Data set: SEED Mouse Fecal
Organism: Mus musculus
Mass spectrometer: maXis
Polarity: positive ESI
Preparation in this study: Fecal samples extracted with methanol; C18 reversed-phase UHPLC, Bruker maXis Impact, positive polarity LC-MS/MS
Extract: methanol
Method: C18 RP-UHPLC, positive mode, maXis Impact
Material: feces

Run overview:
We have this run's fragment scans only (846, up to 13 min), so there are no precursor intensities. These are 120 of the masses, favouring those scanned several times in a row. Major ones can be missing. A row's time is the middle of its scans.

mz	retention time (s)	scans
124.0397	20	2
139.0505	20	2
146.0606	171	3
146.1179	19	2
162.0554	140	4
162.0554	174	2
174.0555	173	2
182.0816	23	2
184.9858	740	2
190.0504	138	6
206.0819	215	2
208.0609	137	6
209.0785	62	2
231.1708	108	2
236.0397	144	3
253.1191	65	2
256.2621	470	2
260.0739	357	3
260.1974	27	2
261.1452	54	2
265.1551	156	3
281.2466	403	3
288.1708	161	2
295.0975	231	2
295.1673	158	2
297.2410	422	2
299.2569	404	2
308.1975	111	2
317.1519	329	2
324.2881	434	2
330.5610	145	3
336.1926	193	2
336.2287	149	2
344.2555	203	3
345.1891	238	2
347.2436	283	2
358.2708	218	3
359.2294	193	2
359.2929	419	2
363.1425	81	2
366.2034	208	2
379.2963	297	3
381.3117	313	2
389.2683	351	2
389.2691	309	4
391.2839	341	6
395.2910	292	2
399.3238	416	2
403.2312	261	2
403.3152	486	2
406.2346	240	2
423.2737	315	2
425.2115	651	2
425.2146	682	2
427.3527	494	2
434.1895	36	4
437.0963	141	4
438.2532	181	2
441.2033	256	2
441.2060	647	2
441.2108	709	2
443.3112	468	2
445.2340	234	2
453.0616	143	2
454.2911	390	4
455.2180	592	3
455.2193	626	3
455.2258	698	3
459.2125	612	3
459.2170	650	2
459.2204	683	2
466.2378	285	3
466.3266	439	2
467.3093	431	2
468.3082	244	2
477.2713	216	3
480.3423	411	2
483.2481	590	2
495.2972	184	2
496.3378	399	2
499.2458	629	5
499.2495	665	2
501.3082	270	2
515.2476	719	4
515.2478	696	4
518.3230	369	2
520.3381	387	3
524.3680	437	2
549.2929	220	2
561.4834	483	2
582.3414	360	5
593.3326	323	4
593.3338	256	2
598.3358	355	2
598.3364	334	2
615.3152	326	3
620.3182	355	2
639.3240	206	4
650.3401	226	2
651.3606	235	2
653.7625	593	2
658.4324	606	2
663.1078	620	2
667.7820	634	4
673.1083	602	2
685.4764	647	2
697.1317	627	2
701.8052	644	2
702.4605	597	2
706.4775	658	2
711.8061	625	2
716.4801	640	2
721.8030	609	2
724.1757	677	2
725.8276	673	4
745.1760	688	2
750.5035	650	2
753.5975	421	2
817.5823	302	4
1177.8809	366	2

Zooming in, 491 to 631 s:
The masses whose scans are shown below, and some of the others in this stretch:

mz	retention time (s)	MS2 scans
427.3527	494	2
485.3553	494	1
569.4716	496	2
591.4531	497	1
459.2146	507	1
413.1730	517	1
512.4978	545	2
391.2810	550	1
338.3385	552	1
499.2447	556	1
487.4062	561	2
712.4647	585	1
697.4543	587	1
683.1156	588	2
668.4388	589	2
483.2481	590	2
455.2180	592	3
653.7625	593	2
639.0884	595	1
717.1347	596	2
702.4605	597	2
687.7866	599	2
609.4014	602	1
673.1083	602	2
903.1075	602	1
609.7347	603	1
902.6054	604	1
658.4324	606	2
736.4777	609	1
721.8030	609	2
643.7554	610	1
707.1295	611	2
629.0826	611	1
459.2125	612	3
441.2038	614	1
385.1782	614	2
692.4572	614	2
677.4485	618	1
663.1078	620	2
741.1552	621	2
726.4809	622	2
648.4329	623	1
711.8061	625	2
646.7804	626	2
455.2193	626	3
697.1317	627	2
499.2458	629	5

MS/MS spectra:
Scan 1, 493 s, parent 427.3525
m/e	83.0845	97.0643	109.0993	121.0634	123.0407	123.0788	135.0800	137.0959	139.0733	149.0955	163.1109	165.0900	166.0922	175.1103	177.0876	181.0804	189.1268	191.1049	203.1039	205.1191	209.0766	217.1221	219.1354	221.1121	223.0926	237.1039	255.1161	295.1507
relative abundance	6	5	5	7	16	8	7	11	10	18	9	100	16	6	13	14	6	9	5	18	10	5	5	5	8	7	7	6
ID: Ion C29H47O2+, likely [M+H]+ of C29H46O2; structure open. A better scan would help confirm this.
Candidates for C29H46O2 [M+H]+, with the chance of each:
  CC(C)=CCCC(C)=CCCC(C)CCCC1(C)CCc2c(C)c(O)c(C)c(C)c2O1, p=0.10
  Cc1c(C)c2c(c(C)c1O)CCC(C)(CCCC(C)CC=CC(C)C=CCC(C)C)O2, p=0.03
  something else, p=0.87

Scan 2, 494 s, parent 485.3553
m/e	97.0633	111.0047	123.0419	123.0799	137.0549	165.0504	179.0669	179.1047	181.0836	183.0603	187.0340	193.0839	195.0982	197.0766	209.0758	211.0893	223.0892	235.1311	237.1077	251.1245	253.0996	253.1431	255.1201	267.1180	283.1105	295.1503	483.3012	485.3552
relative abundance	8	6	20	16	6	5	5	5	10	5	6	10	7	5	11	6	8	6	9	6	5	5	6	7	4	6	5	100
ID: Ion C29H50NaO4+, likely [M+Na]+ of C29H50O4; structure open. Class: Prenol lipids. This ion alone may not settle the call.

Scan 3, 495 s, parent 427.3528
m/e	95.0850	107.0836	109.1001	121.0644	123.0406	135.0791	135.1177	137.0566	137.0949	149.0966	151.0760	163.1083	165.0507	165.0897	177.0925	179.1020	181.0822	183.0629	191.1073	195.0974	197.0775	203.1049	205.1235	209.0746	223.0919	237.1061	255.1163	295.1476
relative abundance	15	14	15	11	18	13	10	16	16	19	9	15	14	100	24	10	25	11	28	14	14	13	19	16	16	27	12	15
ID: Ion C29H47O2+, likely [M+H]+ of C29H46O2; structure open. A better scan would help confirm this.
Candidates for C29H46O2 [M+H]+, with the chance of each:
  CC(C)=CCCC(C)=CCCC(C)CCCC1(C)CCc2c(C)c(O)c(C)c(C)c2O1, p=0.10
  Cc1c(C)c2c(c(C)c1O)CCC(C)(CCCC(C)CC=CC(C)C=CCC(C)C)O2, p=0.03
  something else, p=0.87

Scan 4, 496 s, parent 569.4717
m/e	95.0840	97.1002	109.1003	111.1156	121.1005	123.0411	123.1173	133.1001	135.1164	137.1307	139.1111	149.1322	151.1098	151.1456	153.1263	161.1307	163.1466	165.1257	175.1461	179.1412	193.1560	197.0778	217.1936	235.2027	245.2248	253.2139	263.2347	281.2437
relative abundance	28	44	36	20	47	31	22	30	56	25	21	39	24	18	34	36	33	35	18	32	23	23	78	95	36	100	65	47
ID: Best ion formula, uncertain: C34H65O6+. This ion alone may not settle the call.

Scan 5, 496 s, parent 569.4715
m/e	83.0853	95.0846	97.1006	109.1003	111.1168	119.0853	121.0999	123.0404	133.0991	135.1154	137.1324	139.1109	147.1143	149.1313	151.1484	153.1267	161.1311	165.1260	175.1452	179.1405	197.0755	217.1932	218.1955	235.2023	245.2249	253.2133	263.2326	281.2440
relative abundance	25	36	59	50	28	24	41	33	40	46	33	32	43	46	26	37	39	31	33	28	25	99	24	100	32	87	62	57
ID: Best ion formula, uncertain: C34H65O6+. This ion alone may not settle the call.

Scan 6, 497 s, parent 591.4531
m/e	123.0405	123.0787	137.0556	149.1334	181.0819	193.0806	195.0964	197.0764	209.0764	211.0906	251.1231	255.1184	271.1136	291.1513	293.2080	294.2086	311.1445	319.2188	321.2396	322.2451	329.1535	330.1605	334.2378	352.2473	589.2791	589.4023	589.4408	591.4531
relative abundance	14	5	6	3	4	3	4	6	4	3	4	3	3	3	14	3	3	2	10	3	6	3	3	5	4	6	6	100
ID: Best ion formula, uncertain: C34H64NaO6+. A better scan would help confirm this.
Candidates for C34H64O6 [M+Na]+, with the chance of each:
  4,7-di(nonanoyloxy)heptyl nonanoate, CCCCCCCCC(=O)OCCCC(CCCOC(=O)CCCCCCCC)OC(=O)CCCCCCCC, p=0.10
  something else, p=0.90

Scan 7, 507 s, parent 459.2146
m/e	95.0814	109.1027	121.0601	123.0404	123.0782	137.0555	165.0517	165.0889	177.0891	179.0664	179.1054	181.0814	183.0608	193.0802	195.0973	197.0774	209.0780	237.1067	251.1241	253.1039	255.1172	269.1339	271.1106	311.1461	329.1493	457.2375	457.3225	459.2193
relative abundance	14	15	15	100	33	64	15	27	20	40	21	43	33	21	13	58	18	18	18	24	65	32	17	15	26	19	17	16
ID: Best ion formula, uncertain: C20H36NaO10+. This ion alone may not settle the call.

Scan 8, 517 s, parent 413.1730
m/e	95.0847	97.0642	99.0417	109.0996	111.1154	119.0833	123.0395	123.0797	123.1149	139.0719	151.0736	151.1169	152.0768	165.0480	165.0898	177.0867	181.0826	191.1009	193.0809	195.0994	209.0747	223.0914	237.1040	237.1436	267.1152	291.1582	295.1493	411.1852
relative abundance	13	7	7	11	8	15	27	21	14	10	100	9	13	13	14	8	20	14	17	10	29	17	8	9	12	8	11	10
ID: Precursor loses C6H10O4 to 267.1152. By mass alone: 111.1154 C8H15+.

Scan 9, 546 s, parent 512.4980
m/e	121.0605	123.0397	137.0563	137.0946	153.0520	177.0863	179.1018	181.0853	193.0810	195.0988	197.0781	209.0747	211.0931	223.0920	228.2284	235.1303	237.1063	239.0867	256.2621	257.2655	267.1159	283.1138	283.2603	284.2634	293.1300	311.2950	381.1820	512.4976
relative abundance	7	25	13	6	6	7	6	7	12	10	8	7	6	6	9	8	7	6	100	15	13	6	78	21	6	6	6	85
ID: Best ion formula, uncertain: C32H66NO3+.

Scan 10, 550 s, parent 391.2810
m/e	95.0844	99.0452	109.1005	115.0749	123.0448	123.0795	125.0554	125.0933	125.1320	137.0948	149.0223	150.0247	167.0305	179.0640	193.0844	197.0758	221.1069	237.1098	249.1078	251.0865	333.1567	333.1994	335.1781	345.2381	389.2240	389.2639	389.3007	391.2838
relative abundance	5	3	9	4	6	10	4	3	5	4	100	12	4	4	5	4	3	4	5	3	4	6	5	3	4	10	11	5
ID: Best ion formula, uncertain: C24H39O4+. Class: Benzene and substituted derivatives.

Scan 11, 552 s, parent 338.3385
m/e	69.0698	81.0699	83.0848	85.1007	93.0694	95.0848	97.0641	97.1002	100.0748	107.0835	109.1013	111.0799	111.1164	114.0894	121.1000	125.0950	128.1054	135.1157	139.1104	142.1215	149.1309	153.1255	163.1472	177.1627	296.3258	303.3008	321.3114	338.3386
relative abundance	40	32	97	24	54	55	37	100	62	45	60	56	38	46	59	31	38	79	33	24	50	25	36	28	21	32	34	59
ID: Precursor loses NH3 to 321.3114, H2O + NH3 to 303.3008, C2H2O to 296.3258. Ion C22H44NO+, likely [M+H]+ of C22H43NO; structure open. A better scan would help confirm this.

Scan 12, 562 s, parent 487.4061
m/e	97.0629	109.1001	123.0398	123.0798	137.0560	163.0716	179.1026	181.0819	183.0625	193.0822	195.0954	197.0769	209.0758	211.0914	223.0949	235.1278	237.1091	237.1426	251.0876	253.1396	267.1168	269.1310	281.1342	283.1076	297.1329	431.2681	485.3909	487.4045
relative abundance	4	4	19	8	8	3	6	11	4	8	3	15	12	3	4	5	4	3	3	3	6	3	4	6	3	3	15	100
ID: Unassigned.

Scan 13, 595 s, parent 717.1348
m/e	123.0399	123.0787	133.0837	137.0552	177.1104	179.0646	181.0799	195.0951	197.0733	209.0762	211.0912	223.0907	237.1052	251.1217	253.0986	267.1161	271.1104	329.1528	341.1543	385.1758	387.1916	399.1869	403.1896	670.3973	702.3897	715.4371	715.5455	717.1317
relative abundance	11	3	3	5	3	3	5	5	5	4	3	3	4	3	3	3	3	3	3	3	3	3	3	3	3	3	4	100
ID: Not annotated.

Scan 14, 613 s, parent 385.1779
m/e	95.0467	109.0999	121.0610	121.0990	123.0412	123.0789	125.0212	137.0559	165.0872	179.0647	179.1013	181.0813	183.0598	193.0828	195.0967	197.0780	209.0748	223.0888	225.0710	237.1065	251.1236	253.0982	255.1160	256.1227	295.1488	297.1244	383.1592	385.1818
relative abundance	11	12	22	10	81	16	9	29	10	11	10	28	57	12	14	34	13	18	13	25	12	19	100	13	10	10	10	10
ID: Formula candidates: C18H29N2O5S+ 0.13.

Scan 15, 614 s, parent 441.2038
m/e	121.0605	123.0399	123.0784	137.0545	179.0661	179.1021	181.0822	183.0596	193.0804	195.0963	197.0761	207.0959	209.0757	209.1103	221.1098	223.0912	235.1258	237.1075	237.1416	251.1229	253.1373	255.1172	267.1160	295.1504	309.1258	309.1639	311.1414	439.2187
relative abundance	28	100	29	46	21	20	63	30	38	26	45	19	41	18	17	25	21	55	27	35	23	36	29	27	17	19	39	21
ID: Precursor loses C5H8O4 to 309.1639. Best ion formula, uncertain: C20H34NaO9+. A better scan would help confirm this. Much of the strong signal is not assigned to this ion.

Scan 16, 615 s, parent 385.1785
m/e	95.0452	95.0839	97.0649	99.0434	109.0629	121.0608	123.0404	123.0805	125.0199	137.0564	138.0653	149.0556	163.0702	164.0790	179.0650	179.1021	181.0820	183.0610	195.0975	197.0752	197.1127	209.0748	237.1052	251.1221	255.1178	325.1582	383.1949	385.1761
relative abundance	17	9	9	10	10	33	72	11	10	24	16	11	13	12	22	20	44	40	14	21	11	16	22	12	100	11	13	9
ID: Precursor loses C2H4O2 to 325.1582. Best ion formula, uncertain: C17H30NaO8+.

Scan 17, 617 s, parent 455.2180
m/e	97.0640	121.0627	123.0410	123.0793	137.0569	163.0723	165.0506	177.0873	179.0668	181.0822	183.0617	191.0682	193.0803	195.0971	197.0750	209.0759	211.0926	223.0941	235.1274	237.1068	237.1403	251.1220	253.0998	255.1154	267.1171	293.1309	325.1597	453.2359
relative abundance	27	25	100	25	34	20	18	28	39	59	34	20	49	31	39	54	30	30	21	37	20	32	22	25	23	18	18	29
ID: Formula candidates: C25H31N2O6+ 0.11.

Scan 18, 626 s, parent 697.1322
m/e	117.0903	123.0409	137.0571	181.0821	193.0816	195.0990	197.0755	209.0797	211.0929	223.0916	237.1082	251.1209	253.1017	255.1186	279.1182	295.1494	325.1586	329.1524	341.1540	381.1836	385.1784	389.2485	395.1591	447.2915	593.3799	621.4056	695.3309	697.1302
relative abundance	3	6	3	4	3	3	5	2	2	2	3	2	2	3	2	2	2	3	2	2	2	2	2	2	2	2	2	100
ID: Formula candidates: C20H35N4O19P2+ 0.12.

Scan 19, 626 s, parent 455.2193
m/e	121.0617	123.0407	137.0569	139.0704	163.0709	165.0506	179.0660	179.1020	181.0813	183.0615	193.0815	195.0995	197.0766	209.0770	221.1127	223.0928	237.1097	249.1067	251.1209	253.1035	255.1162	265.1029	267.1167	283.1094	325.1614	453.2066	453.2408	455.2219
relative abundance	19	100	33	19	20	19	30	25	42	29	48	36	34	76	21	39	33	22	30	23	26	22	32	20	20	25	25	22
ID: Ion C21H36NaO9+, likely [M+Na]+ of C21H36O9; structure open. A better scan would help confirm this.

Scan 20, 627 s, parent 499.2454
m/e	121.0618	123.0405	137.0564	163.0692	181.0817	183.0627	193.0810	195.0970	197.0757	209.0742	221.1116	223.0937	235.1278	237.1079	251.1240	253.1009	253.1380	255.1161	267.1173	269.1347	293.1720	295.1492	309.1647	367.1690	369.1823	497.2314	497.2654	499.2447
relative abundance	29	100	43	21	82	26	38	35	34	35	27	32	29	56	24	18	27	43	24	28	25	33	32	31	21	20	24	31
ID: Best ion formula, uncertain: C23H40NaO10+. A better scan would help confirm this.

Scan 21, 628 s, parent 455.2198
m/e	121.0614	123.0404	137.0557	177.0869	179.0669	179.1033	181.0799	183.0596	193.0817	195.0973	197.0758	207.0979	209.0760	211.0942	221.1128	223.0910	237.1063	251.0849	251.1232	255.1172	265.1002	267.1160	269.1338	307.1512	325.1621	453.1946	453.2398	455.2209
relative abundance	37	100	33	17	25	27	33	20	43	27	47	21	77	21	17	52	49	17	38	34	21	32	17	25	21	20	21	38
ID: Best ion formula, uncertain: C21H36NaO9+. A better scan would help confirm this.

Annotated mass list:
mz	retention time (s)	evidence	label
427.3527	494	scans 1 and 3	probably C29H46O2 [M+H]+
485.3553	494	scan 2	probably C29H50O4 [M+Na]+
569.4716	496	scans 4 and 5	tentatively C34H65O6+
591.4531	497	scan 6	tentatively C34H64NaO6+
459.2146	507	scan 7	tentatively C20H36NaO10+
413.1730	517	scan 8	unassigned
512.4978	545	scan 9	tentatively C32H66NO3+
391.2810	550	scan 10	tentatively C24H39O4+
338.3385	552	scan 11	probably C22H43NO [M+H]+
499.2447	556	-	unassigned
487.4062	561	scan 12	unassigned
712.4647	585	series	likely an ethoxylated polymer, in a series with steps of C2H4O
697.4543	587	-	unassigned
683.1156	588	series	likely an ethoxylated polymer, in a series with steps of C2H4O
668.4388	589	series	likely an ethoxylated polymer, in a series with steps of C2H4O
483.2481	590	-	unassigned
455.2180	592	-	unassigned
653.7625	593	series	likely an ethoxylated polymer, in a series with steps of C2H4O
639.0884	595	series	likely an ethoxylated polymer, in a series with steps of C2H4O
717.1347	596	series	likely an ethoxylated polymer, in a series with steps of C2H4O
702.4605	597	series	likely an ethoxylated polymer, in a series with steps of C2H4O
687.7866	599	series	likely an ethoxylated polymer, in a series with steps of C2H4O
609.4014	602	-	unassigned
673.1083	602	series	likely an ethoxylated polymer, in a series with steps of C2H4O
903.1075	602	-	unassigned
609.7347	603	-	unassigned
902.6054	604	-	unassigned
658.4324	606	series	likely an ethoxylated polymer, in a series with steps of C2H4O
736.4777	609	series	likely an ethoxylated polymer, in a series with steps of C2H4O
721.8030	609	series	likely an ethoxylated polymer, in a series with steps of C2H4O
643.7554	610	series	likely an ethoxylated polymer, in a series with steps of C2H4O
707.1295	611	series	likely an ethoxylated polymer, in a series with steps of C2H4O
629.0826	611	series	likely an ethoxylated polymer, in a series with steps of C2H4O
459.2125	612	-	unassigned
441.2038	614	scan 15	tentatively C20H34NaO9+ (the spectrum may be mixed)
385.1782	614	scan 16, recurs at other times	tentatively C17H30NaO8+ (perhaps background, or a peak's tail)
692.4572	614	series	likely an ethoxylated polymer, in a series with steps of C2H4O
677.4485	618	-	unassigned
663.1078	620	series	likely an ethoxylated polymer, in a series with steps of C2H4O
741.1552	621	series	likely an ethoxylated polymer, in a series with steps of C2H4O
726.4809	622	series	likely an ethoxylated polymer, in a series with steps of C2H4O
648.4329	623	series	likely an ethoxylated polymer, in a series with steps of C2H4O
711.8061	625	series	likely an ethoxylated polymer, in a series with steps of C2H4O
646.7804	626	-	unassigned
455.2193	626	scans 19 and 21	probably C21H36O9 [M+Na]+
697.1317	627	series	likely an ethoxylated polymer, in a series with steps of C2H4O
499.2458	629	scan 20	tentatively C23H40NaO10+